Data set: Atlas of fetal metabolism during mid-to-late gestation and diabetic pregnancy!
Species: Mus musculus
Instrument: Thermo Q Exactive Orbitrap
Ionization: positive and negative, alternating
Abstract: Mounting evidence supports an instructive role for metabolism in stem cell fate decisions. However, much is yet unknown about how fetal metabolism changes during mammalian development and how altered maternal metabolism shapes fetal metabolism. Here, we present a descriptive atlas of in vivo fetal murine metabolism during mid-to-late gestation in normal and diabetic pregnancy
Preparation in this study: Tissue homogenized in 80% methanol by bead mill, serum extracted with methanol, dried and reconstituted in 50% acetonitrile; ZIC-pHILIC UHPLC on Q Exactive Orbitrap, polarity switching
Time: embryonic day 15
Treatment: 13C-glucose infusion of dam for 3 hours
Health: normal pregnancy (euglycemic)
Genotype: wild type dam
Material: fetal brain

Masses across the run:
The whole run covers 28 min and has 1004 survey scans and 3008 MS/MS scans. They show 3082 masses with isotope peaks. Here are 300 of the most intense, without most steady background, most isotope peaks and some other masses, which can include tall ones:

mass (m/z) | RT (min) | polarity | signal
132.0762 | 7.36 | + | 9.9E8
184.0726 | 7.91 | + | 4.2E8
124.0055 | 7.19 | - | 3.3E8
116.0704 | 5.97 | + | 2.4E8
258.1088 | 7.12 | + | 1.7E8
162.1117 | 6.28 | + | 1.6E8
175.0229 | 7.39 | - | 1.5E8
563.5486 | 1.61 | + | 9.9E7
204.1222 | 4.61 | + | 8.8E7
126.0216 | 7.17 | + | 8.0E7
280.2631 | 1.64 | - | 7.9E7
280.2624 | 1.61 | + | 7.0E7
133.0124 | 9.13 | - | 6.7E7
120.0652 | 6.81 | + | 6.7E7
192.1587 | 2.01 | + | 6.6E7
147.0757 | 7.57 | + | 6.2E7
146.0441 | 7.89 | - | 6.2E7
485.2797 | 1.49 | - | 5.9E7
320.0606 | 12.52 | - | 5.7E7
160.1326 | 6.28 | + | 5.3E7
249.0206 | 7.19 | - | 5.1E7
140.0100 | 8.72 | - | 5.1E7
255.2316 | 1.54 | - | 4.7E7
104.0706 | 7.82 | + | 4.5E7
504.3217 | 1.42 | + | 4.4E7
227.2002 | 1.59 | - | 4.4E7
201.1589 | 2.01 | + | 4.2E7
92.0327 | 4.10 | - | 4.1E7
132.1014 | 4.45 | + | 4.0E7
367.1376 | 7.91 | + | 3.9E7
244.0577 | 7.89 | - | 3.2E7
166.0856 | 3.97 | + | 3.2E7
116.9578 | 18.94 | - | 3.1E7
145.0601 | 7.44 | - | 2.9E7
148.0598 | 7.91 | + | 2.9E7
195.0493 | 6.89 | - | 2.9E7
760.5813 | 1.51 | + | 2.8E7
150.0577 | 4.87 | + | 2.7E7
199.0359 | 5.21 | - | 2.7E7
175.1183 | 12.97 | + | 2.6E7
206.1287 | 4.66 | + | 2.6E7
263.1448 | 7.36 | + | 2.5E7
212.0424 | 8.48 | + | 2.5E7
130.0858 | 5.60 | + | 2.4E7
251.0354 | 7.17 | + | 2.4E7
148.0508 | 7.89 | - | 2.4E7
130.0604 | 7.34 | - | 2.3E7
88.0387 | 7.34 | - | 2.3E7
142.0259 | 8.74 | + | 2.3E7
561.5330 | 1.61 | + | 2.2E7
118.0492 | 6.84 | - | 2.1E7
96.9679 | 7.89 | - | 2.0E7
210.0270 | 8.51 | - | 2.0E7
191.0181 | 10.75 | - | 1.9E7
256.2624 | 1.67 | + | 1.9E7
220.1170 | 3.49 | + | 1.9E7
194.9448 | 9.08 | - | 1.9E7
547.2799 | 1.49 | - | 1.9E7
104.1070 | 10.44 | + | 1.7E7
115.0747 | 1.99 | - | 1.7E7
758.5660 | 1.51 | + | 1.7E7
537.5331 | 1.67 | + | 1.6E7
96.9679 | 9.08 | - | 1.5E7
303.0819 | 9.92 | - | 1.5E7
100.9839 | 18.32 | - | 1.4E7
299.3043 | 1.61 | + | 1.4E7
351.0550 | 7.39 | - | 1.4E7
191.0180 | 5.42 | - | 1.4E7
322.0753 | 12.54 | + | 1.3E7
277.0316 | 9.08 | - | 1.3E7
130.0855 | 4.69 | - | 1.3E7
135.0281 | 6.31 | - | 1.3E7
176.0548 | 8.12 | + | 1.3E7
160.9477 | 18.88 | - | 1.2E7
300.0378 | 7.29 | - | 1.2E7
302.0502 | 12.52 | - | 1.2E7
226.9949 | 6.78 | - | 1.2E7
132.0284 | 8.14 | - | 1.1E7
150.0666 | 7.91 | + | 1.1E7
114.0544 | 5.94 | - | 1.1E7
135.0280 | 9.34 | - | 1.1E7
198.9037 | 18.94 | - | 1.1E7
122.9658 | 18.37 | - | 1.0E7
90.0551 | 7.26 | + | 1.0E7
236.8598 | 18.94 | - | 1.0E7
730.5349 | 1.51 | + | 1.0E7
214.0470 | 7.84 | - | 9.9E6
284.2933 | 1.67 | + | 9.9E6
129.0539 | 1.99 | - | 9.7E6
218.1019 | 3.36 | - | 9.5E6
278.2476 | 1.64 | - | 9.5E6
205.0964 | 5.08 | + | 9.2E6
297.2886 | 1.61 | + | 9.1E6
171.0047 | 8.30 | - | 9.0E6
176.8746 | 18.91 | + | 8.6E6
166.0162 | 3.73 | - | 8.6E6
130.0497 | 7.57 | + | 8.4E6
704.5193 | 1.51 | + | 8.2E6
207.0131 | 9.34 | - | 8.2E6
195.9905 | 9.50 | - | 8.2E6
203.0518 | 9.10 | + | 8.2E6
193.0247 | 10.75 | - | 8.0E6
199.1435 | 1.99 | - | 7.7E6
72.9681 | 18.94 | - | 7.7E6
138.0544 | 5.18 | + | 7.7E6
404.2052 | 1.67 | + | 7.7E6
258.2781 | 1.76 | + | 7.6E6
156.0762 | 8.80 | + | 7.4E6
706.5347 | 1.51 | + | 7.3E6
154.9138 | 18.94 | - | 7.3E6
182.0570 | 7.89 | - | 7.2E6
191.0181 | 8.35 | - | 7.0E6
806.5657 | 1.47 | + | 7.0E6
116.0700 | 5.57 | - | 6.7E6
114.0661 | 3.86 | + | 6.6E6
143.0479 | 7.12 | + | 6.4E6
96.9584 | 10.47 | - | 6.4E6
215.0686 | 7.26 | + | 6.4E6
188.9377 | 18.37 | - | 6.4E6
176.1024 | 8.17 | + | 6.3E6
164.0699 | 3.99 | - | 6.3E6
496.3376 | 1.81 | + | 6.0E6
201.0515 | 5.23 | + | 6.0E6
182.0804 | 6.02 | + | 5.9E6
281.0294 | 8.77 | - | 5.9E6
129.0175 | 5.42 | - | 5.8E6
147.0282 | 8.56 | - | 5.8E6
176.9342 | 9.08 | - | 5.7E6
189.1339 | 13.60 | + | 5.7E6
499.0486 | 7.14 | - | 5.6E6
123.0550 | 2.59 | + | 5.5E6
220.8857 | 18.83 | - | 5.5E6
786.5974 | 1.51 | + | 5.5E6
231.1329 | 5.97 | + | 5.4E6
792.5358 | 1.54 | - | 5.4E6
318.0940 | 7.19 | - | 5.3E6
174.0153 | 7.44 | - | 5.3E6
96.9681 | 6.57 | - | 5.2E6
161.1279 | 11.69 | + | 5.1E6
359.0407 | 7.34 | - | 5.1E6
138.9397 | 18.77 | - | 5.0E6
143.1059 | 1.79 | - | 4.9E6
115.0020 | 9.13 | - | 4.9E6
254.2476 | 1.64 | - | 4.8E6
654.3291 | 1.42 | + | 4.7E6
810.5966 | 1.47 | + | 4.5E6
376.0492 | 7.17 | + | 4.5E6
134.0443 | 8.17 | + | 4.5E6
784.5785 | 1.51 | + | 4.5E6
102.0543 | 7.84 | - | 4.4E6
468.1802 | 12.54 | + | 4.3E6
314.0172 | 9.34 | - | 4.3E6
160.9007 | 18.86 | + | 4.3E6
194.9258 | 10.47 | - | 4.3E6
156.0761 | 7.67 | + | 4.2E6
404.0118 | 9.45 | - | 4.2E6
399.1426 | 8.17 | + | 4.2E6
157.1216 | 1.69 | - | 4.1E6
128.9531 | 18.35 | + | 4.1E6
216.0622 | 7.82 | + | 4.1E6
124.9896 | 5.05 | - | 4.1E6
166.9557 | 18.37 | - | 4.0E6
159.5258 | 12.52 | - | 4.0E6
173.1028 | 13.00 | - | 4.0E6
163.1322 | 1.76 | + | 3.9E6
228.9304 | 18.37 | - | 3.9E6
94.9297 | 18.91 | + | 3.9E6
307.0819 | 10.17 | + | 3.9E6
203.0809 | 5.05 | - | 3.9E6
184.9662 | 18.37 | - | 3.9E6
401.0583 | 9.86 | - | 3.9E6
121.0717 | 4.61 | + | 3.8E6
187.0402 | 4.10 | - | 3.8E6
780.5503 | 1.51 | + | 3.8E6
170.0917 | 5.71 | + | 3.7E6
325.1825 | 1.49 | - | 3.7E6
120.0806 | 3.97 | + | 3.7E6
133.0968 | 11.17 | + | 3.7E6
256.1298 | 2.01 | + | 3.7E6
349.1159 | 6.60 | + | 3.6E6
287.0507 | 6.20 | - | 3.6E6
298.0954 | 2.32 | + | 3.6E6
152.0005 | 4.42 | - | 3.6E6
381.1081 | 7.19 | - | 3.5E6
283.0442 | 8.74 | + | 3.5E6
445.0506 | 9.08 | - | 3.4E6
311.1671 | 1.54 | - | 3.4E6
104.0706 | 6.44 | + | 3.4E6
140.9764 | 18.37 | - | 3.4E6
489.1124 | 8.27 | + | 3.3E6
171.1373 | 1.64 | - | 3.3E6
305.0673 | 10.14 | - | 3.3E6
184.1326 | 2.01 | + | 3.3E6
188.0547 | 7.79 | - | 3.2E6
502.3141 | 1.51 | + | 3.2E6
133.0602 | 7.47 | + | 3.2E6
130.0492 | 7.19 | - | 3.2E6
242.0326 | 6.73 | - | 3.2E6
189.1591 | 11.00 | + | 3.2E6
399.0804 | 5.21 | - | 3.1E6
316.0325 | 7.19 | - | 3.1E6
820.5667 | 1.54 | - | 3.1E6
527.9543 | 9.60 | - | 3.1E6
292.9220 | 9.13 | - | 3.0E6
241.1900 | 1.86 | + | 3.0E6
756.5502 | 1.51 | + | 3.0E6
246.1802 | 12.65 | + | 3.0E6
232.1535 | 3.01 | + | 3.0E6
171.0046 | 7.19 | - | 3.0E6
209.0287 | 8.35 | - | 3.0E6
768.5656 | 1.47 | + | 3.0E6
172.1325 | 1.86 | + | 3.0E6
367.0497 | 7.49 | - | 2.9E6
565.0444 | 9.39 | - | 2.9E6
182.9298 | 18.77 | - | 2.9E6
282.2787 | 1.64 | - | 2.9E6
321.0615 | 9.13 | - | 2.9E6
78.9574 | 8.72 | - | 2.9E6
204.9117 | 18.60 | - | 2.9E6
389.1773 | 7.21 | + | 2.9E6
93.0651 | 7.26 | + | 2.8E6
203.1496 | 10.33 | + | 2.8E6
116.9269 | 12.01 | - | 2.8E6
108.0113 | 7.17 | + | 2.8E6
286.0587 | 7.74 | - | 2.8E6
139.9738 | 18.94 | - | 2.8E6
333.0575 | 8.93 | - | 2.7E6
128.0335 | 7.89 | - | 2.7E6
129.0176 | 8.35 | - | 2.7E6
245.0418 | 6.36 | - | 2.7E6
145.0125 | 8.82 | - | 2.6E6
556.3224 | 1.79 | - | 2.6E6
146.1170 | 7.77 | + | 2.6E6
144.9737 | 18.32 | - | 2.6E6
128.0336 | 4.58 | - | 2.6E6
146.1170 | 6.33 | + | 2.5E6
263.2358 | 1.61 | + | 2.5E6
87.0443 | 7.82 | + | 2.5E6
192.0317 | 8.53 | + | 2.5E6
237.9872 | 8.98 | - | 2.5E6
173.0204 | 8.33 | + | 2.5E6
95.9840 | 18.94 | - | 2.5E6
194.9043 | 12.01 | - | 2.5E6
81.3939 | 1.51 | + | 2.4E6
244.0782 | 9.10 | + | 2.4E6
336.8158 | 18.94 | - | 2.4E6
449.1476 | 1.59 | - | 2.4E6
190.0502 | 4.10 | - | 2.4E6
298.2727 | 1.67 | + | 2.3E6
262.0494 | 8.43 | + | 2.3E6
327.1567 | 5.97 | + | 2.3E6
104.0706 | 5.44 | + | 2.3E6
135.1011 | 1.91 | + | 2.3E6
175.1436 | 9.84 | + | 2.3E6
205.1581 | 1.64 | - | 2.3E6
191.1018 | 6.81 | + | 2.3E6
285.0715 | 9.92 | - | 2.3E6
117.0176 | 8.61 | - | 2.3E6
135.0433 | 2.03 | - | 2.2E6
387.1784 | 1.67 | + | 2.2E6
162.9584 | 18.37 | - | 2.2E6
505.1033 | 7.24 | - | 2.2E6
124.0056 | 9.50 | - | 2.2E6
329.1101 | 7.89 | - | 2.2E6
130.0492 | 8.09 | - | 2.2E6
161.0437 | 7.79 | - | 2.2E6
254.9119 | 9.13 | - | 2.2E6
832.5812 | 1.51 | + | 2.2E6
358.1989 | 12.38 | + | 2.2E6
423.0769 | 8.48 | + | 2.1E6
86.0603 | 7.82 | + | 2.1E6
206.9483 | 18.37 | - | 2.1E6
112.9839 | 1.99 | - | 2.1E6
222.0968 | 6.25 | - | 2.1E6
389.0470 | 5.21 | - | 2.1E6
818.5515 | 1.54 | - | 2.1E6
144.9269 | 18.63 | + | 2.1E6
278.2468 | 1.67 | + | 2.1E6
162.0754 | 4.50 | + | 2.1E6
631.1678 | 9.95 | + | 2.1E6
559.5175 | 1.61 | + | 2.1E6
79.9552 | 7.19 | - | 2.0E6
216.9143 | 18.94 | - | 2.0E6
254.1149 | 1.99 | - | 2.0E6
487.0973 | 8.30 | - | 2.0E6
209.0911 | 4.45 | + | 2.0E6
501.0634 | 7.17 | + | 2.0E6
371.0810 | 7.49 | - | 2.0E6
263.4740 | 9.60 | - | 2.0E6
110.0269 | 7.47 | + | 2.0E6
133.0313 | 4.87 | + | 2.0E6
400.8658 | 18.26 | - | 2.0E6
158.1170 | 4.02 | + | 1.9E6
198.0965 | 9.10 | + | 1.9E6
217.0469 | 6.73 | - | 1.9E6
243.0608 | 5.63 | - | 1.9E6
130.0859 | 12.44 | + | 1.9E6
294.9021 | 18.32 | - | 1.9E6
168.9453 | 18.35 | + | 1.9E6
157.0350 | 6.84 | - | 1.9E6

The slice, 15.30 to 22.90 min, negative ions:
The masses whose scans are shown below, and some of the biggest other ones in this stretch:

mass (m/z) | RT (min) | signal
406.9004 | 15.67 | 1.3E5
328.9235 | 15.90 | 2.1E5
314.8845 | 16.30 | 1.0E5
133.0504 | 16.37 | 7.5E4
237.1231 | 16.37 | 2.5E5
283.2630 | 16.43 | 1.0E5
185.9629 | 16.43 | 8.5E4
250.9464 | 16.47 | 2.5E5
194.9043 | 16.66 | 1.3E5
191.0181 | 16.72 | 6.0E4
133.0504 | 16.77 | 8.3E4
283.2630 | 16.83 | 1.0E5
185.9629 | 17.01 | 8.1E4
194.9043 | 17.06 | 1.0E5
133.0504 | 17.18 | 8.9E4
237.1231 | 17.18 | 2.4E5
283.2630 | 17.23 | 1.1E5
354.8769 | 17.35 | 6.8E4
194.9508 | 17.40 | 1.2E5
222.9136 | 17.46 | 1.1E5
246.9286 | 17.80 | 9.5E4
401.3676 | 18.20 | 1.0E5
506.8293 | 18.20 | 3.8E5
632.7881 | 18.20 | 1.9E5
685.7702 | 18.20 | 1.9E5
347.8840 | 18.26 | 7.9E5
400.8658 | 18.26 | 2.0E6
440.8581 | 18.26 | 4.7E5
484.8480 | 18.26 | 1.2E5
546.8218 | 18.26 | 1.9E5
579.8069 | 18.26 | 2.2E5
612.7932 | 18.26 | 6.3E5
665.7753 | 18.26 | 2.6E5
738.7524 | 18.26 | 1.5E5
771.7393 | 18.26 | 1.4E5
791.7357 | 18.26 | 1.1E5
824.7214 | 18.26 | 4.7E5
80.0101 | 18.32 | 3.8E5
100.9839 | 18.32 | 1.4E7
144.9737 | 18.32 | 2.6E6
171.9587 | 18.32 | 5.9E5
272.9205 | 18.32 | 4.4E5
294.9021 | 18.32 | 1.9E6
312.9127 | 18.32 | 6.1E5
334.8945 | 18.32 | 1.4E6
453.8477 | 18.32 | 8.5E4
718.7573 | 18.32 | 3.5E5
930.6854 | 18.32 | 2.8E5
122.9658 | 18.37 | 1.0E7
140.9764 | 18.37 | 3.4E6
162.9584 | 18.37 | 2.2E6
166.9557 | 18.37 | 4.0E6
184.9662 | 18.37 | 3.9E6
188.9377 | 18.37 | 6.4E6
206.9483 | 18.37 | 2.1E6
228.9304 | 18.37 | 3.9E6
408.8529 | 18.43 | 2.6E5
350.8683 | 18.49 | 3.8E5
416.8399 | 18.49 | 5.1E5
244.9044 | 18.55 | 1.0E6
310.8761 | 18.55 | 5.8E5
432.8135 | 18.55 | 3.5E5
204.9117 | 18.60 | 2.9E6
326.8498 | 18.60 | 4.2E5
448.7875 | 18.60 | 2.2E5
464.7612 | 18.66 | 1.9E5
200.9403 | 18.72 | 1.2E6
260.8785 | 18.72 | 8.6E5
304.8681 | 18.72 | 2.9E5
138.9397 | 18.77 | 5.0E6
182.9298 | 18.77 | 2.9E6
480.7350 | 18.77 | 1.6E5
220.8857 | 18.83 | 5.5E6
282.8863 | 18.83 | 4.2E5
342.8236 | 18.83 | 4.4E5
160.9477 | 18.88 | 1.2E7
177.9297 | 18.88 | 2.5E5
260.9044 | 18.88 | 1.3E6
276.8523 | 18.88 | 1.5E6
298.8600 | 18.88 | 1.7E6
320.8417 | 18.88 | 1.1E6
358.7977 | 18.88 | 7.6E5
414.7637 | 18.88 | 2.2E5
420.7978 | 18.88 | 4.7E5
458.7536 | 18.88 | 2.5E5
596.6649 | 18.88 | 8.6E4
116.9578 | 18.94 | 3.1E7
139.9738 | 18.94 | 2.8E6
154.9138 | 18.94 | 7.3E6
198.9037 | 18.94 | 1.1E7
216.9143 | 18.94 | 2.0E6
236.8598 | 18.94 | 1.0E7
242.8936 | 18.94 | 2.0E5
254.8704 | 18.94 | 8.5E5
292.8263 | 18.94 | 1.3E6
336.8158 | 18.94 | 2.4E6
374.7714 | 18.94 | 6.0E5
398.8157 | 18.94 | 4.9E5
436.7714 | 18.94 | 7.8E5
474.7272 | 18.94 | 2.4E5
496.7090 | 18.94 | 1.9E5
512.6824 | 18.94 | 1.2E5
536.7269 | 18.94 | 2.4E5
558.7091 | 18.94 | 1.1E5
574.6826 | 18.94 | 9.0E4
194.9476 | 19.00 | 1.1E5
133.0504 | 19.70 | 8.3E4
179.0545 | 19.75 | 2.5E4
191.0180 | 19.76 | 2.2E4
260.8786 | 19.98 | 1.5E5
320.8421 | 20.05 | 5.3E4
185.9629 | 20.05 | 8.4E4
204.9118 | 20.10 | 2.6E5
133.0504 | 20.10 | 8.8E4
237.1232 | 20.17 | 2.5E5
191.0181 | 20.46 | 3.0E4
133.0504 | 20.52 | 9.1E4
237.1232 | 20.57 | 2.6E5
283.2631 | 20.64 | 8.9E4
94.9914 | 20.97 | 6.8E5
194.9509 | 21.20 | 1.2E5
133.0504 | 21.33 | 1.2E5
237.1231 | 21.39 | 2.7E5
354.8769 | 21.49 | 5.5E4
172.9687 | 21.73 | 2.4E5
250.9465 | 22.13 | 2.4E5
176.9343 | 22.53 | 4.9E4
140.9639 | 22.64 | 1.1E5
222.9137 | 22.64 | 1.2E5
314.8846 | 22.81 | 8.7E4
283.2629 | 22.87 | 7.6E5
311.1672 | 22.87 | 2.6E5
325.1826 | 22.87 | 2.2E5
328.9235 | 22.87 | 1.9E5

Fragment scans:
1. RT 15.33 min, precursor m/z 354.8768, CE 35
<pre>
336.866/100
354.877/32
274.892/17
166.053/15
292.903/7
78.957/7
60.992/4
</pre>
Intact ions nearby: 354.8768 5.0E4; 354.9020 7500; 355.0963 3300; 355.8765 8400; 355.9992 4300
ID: Reads as inorganic or metal-containing ion.

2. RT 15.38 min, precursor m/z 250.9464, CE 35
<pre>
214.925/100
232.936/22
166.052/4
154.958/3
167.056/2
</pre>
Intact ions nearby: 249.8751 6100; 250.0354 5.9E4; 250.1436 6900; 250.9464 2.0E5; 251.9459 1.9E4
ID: Reads as inorganic or metal-containing ion.

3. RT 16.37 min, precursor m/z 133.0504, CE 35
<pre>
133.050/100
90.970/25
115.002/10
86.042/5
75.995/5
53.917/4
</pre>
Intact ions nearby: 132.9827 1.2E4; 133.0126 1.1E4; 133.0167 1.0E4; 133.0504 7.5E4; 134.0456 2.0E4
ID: Tentative composition C5H9O4-.

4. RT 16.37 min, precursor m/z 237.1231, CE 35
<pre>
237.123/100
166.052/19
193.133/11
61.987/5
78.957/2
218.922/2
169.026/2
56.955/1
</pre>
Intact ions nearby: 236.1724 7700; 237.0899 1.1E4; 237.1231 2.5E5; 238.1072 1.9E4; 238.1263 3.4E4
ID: Tentative composition C12H17N2O3-. A better scan would help confirm this.

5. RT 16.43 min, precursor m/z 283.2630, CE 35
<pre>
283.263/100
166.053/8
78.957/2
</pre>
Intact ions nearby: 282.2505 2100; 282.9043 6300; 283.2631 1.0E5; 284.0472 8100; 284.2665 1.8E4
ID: Tentative composition C18H35O2-.

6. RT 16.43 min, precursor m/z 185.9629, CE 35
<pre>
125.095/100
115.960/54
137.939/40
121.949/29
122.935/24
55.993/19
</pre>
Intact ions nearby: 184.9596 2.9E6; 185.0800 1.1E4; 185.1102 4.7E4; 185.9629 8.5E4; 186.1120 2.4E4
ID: Reads as inorganic or metal-containing ion. A better scan would help confirm this.

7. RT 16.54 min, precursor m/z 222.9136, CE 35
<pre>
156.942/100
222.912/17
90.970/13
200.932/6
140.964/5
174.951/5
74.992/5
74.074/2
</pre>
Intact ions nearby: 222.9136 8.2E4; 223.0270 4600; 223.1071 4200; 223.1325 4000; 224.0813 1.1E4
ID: Reads as inorganic or metal-containing ion.

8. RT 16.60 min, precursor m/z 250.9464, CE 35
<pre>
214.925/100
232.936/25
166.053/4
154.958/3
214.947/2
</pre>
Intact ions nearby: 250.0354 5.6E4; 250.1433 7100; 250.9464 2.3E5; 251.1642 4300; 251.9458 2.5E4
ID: Reads as inorganic or metal-containing ion.

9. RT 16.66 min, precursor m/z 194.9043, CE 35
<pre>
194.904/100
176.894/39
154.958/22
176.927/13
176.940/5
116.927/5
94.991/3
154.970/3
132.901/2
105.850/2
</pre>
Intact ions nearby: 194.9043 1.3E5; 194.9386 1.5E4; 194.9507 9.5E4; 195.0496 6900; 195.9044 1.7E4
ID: Reads as inorganic or metal-containing ion.

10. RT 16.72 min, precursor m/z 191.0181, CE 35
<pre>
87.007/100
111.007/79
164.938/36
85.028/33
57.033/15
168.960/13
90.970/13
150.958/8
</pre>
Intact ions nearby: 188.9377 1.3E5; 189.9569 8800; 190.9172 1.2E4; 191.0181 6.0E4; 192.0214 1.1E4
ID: Tentative composition C6H7O7-. The call may need more than this one scan. Much of the strong signal is not assigned to this ion.

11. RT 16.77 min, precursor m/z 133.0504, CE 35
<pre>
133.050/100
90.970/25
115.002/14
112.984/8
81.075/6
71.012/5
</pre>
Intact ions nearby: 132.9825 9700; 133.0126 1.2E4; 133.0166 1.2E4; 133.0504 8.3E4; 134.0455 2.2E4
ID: Tentative composition C5H9O4-. A better scan would help confirm this.

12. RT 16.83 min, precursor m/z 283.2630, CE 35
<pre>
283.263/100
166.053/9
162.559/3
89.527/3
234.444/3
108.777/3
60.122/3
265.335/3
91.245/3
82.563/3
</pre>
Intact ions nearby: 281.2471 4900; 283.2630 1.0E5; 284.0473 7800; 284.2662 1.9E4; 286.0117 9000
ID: Tentative composition C18H35O2-.

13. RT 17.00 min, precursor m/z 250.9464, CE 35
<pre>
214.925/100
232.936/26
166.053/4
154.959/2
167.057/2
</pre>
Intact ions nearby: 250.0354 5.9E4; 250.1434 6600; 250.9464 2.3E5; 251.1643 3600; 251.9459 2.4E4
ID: Reads as inorganic or metal-containing ion.

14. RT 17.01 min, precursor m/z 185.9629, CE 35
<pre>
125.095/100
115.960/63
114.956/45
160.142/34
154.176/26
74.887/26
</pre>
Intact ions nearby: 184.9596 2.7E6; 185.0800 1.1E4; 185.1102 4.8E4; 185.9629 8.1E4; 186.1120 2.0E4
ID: Reads as inorganic or metal-containing ion. A better scan would help confirm this.

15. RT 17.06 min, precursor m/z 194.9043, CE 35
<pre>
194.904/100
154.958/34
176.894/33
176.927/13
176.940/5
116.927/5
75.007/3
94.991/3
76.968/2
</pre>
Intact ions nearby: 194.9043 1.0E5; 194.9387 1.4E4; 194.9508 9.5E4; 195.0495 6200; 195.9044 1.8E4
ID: Reads as inorganic or metal-containing ion. The spectrum may be mixed.

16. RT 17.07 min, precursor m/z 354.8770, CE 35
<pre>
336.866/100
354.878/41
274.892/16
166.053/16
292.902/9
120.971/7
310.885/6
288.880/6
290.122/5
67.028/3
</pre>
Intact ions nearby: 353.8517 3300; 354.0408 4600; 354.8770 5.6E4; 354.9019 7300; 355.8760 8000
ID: Reads as inorganic or metal-containing ion.

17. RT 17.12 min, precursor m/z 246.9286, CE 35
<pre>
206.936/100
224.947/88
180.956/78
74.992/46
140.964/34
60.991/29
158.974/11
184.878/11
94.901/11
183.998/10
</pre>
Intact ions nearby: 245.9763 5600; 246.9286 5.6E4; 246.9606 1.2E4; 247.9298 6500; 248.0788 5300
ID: Reads as inorganic or metal-containing ion.

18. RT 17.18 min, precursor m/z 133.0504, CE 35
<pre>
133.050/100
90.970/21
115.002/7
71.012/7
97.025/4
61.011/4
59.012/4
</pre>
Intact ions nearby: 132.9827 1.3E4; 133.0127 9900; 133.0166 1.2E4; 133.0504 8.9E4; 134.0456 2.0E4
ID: Tentative composition C5H9O4-. A better scan would help confirm this.

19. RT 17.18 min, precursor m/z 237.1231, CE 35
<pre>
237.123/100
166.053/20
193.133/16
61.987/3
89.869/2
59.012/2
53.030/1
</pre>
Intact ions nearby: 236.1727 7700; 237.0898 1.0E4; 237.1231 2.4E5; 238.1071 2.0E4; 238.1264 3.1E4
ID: Neutral losses: CO2 to 193.133. Tentative formulas, best first: C12H17N2O3-, score 0.79.

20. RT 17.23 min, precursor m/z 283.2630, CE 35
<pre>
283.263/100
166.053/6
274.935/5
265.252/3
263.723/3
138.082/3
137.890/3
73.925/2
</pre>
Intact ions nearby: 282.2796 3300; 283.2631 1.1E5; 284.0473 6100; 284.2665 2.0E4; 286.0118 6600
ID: Tentative composition C18H35O2-.

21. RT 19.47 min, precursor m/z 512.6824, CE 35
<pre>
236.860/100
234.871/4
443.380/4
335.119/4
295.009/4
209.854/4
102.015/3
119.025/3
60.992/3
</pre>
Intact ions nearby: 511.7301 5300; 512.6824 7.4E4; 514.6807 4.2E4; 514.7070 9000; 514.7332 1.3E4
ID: Reads as inorganic or metal-containing ion. A better scan would help confirm this.

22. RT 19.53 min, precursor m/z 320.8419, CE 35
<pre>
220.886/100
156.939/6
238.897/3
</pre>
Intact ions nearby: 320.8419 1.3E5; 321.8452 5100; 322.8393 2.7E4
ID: Reads as inorganic or metal-containing ion.

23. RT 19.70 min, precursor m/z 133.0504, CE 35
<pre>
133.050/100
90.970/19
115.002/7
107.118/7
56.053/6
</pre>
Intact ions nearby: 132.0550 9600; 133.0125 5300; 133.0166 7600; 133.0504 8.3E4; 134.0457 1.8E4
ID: Tentative composition C5H9O4-. A better scan would help confirm this.

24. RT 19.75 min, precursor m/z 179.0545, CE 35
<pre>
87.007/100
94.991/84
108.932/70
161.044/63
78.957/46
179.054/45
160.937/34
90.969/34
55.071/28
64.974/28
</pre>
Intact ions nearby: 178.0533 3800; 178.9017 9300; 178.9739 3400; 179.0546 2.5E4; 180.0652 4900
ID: Tentative composition C6H11O6-. This ion alone may not settle the call. Much of the strong signal is not assigned to this ion.

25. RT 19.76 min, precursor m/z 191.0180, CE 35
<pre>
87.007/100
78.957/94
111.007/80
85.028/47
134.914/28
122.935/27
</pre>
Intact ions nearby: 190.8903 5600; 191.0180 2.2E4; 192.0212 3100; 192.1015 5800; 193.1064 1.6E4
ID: [M-H]- of C6H8O7; best candidate, uncertain: Citric acid, O=C(O)CC(O)(CC(=O)O)C(=O)O. Much of the strong signal is not assigned to this ion.

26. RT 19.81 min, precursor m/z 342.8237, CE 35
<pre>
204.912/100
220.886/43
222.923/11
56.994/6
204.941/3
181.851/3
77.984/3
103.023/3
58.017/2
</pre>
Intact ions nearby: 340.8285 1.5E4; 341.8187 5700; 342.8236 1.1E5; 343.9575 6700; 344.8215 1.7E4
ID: Reads as inorganic or metal-containing ion.

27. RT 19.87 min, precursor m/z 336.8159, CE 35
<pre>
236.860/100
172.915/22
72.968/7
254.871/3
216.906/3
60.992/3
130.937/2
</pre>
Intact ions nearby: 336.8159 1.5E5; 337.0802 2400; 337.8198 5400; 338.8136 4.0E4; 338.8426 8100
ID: Reads as inorganic or metal-containing ion.

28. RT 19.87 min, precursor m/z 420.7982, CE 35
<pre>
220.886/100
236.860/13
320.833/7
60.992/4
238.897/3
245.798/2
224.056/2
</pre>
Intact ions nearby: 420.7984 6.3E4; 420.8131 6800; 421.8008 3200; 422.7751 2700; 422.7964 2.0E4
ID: Reads as inorganic or metal-containing ion.

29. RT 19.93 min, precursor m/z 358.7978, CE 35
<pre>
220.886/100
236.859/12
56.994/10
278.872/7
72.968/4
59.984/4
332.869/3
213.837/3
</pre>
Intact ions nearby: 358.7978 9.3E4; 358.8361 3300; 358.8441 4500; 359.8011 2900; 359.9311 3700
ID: Reads as inorganic or metal-containing ion.

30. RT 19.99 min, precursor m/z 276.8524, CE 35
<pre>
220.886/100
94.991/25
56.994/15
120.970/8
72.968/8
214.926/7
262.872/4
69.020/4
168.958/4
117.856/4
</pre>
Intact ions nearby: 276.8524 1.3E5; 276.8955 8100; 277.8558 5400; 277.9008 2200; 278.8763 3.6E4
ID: Reads as inorganic or metal-containing ion.

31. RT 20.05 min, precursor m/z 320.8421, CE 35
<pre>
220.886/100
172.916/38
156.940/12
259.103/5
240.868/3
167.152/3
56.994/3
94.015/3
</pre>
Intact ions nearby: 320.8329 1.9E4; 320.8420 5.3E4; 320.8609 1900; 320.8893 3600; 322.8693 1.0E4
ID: Reads as inorganic or metal-containing ion.

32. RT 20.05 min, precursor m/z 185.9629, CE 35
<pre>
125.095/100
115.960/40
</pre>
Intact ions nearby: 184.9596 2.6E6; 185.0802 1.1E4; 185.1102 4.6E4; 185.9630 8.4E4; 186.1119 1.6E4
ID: Reads as inorganic or metal-containing ion. A better scan would help confirm this.

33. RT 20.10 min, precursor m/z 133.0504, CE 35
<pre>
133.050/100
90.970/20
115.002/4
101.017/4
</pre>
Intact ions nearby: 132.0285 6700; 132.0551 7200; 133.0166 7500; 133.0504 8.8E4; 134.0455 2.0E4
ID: Composition C5H9O4-; not identified further. A better scan would help confirm this.

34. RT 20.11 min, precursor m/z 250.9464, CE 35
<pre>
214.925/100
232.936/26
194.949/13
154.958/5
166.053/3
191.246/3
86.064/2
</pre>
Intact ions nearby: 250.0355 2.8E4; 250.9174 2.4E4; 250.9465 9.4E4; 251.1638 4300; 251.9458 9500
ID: Reads as inorganic or metal-containing ion.

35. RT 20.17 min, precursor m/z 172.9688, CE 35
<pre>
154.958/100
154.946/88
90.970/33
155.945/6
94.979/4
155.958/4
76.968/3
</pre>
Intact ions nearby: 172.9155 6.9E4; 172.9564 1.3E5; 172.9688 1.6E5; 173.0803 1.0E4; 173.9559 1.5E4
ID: Reads as inorganic or metal-containing ion. The spectrum may be mixed.

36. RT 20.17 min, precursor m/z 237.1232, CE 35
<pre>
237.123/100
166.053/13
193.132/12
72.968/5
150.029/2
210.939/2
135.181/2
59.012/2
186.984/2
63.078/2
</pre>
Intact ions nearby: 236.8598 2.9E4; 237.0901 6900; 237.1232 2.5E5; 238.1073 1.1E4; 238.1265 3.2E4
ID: Tentative composition C12H17N2O3-. A better scan would help confirm this.

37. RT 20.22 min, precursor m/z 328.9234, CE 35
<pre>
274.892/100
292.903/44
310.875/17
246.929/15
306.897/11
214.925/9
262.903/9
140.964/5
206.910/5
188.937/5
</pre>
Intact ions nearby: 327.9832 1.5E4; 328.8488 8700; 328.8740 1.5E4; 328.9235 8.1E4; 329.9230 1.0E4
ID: Reads as inorganic or metal-containing ion.

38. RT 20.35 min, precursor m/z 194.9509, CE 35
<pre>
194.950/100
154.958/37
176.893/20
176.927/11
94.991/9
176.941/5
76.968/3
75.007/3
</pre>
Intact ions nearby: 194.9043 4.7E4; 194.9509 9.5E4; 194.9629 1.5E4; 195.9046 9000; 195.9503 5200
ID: Reads as inorganic or metal-containing ion.

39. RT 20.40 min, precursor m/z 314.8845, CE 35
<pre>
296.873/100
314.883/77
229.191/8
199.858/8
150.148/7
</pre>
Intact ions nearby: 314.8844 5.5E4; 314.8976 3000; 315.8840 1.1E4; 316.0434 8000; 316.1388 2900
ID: Reads as inorganic or metal-containing ion.

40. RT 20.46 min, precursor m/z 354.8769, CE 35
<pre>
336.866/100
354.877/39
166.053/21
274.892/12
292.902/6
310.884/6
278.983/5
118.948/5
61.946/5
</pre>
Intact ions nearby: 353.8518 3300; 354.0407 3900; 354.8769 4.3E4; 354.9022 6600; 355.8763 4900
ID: Reads as inorganic or metal-containing ion.

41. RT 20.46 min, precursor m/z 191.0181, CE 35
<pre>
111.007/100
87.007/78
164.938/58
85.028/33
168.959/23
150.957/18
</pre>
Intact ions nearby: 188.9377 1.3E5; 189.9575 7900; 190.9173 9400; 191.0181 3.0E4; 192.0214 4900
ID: Composition C6H7O7-; not identified further. A better scan would help confirm this. Much of the strong signal is not assigned to this ion.

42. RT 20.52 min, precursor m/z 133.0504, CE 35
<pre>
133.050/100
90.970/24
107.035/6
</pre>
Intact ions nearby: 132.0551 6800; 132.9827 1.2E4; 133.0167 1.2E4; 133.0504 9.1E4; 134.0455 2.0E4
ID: Tentative composition C5H9O4-. A better scan would help confirm this.

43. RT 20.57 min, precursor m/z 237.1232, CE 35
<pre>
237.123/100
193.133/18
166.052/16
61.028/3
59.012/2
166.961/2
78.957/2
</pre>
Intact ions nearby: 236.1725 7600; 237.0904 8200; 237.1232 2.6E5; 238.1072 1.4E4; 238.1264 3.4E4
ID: Tentative composition C12H17N2O3-. A better scan would help confirm this.

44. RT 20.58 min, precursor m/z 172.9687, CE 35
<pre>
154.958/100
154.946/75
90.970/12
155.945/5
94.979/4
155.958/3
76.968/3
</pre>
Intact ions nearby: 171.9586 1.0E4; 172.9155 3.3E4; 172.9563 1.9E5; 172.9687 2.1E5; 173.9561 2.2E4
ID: Reads as inorganic or metal-containing ion. The spectrum may be mixed.

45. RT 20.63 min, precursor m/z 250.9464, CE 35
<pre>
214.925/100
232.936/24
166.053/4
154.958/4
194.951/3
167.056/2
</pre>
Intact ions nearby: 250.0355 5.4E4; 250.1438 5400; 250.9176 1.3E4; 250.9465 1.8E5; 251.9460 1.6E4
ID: Reads as inorganic or metal-containing ion.

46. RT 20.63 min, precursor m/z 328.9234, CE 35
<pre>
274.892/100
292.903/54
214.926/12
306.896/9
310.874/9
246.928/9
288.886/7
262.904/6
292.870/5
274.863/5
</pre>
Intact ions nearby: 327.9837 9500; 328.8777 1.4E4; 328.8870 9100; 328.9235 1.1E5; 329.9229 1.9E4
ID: Reads as inorganic or metal-containing ion.

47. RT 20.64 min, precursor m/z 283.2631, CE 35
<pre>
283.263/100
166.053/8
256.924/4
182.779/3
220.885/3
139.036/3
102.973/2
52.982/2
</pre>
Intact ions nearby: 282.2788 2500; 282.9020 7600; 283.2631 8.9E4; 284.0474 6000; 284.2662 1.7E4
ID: Tentative composition C18H35O2-.

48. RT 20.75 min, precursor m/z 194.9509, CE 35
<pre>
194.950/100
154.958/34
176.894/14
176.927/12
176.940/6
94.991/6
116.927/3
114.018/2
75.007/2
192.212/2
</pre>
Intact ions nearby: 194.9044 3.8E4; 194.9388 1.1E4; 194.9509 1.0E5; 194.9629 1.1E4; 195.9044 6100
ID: Reads as inorganic or metal-containing ion.

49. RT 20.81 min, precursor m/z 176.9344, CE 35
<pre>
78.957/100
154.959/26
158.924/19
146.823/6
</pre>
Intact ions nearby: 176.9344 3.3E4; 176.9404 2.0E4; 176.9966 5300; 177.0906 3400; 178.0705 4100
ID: Reads as inorganic or metal-containing ion.

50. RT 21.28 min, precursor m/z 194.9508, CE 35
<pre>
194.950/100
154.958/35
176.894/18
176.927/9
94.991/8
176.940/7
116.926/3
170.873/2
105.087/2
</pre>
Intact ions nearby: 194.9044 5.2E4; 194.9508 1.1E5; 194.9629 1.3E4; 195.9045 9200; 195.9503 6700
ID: Reads as inorganic or metal-containing ion.

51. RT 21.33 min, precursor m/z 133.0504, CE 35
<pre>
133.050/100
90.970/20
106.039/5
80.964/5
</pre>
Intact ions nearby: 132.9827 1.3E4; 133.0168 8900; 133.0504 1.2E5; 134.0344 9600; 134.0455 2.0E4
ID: Tentative composition C5H9O4-. A better scan would help confirm this.

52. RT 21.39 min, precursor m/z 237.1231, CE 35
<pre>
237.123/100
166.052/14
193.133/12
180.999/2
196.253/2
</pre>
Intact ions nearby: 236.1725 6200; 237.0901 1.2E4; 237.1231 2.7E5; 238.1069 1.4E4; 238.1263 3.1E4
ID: Tentative composition C12H17N2O3-.

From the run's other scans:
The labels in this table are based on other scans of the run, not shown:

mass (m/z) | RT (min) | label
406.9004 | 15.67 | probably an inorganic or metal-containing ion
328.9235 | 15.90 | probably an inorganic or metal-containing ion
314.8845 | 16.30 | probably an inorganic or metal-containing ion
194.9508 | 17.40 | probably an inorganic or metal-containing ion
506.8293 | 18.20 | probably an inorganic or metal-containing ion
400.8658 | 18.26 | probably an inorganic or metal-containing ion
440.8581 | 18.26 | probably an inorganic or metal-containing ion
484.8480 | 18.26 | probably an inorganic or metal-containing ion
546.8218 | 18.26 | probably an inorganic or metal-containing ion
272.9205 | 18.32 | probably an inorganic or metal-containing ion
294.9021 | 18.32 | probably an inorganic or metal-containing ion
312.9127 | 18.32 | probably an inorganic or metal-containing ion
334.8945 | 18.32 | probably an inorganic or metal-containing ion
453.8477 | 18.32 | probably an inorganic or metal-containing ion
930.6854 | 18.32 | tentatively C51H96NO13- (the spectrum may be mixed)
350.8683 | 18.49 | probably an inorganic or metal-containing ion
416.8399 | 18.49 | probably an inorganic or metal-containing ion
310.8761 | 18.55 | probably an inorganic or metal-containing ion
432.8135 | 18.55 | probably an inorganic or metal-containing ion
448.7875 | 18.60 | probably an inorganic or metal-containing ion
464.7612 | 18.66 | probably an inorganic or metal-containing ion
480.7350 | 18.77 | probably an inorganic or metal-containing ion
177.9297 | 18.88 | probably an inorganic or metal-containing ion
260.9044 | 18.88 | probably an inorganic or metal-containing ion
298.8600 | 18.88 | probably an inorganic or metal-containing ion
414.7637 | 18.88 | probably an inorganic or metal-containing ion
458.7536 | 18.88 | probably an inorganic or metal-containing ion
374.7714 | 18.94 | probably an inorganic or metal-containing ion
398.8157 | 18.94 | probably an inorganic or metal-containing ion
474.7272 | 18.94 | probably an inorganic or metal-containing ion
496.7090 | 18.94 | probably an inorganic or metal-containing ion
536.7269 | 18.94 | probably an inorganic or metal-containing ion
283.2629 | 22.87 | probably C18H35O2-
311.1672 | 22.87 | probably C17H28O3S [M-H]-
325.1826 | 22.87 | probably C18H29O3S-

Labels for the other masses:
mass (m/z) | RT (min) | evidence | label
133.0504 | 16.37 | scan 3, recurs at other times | tentatively C5H9O4- (perhaps background, or a peak's tail)
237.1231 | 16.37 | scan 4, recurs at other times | tentatively C12H17N2O3- (perhaps background, or a peak's tail)
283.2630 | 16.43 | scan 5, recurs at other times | tentatively C18H35O2- (perhaps background, or a peak's tail)
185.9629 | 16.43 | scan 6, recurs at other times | probably an inorganic or metal-containing ion (perhaps background, or a peak's tail)
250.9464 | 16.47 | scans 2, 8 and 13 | probably an inorganic or metal-containing ion
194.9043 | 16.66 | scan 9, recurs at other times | probably an inorganic or metal-containing ion (perhaps background, or a peak's tail)
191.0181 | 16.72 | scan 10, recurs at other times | tentatively C6H7O7- (the spectrum may be mixed) (perhaps background, or a peak's tail)
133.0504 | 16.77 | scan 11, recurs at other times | tentatively C5H9O4- (perhaps background, or a peak's tail)
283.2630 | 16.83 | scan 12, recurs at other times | tentatively C18H35O2- (perhaps background, or a peak's tail)
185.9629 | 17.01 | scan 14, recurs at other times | probably an inorganic or metal-containing ion (perhaps background, or a peak's tail)
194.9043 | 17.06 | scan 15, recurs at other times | probably an inorganic or metal-containing ion (perhaps background, or a peak's tail)
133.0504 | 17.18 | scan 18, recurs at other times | tentatively C5H9O4- (perhaps background, or a peak's tail)
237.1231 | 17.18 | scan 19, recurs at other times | unassigned (perhaps background, or a peak's tail)
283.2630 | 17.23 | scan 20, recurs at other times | tentatively C18H35O2- (perhaps background, or a peak's tail)
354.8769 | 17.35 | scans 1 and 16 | probably an inorganic or metal-containing ion
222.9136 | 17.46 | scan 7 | probably an inorganic or metal-containing ion
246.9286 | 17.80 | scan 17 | probably an inorganic or metal-containing ion
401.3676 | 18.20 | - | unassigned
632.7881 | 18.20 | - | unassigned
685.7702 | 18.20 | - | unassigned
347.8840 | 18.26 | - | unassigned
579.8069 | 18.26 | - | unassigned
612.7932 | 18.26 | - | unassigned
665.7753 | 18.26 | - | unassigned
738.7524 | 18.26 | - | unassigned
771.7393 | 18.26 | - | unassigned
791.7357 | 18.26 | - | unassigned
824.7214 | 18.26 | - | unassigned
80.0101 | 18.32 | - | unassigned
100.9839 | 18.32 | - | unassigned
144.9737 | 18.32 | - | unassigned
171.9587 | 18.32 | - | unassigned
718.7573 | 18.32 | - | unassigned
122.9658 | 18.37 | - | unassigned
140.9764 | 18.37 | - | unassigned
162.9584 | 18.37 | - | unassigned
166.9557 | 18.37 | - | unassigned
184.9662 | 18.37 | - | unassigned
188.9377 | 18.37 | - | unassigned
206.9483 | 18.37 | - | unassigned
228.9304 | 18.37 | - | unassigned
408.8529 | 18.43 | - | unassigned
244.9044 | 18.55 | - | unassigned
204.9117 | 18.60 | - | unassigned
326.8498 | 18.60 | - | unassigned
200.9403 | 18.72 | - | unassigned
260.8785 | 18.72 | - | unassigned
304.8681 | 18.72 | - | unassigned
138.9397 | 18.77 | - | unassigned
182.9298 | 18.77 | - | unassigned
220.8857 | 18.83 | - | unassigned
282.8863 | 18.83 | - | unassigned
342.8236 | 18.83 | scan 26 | probably an inorganic or metal-containing ion
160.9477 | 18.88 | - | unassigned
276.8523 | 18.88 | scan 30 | probably an inorganic or metal-containing ion
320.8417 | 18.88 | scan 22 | probably an inorganic or metal-containing ion
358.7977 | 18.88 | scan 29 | probably an inorganic or metal-containing ion
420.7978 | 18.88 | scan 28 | probably an inorganic or metal-containing ion
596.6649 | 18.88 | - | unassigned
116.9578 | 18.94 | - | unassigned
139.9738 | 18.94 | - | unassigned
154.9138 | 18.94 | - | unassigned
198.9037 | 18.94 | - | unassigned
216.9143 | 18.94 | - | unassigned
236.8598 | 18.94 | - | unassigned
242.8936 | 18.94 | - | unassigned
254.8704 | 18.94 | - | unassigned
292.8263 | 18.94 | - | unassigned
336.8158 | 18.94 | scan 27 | probably an inorganic or metal-containing ion
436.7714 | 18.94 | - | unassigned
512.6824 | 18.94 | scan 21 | probably an inorganic or metal-containing ion
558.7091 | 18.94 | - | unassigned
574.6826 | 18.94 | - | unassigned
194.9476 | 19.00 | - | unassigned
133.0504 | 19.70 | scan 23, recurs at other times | tentatively C5H9O4- (perhaps background, or a peak's tail)
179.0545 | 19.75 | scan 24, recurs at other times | tentatively C6H11O6- (the spectrum may be mixed) (perhaps background, or a peak's tail)
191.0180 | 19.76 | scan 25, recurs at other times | tentatively Citric acid, C6H8O7 [M-H]- (the spectrum may be mixed) (perhaps background, or a peak's tail)
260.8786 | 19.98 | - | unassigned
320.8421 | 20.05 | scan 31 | probably an inorganic or metal-containing ion
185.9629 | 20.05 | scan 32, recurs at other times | probably an inorganic or metal-containing ion (perhaps background, or a peak's tail)
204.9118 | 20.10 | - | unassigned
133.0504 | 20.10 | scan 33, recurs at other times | probably C5H9O4- (perhaps background, or a peak's tail)
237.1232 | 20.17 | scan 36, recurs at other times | tentatively C12H17N2O3- (perhaps background, or a peak's tail)
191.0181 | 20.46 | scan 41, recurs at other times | probably C6H7O7- (the spectrum may be mixed) (perhaps background, or a peak's tail)
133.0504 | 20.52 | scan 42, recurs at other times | tentatively C5H9O4- (perhaps background, or a peak's tail)
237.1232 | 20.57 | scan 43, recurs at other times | tentatively C12H17N2O3- (perhaps background, or a peak's tail)
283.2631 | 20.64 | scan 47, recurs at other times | tentatively C18H35O2- (perhaps background, or a peak's tail)
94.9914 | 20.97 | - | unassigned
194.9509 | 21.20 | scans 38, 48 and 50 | probably an inorganic or metal-containing ion
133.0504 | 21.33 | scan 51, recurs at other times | tentatively C5H9O4- (perhaps background, or a peak's tail)
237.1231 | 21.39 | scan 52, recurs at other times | tentatively C12H17N2O3- (perhaps background, or a peak's tail)
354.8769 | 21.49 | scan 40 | probably an inorganic or metal-containing ion
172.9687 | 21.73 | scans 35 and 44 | probably an inorganic or metal-containing ion
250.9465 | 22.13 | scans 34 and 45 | probably an inorganic or metal-containing ion
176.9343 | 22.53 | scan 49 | probably an inorganic or metal-containing ion
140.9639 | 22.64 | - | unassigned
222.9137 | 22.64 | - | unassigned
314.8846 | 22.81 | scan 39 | probably an inorganic or metal-containing ion
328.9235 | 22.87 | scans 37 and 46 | probably an inorganic or metal-containing ion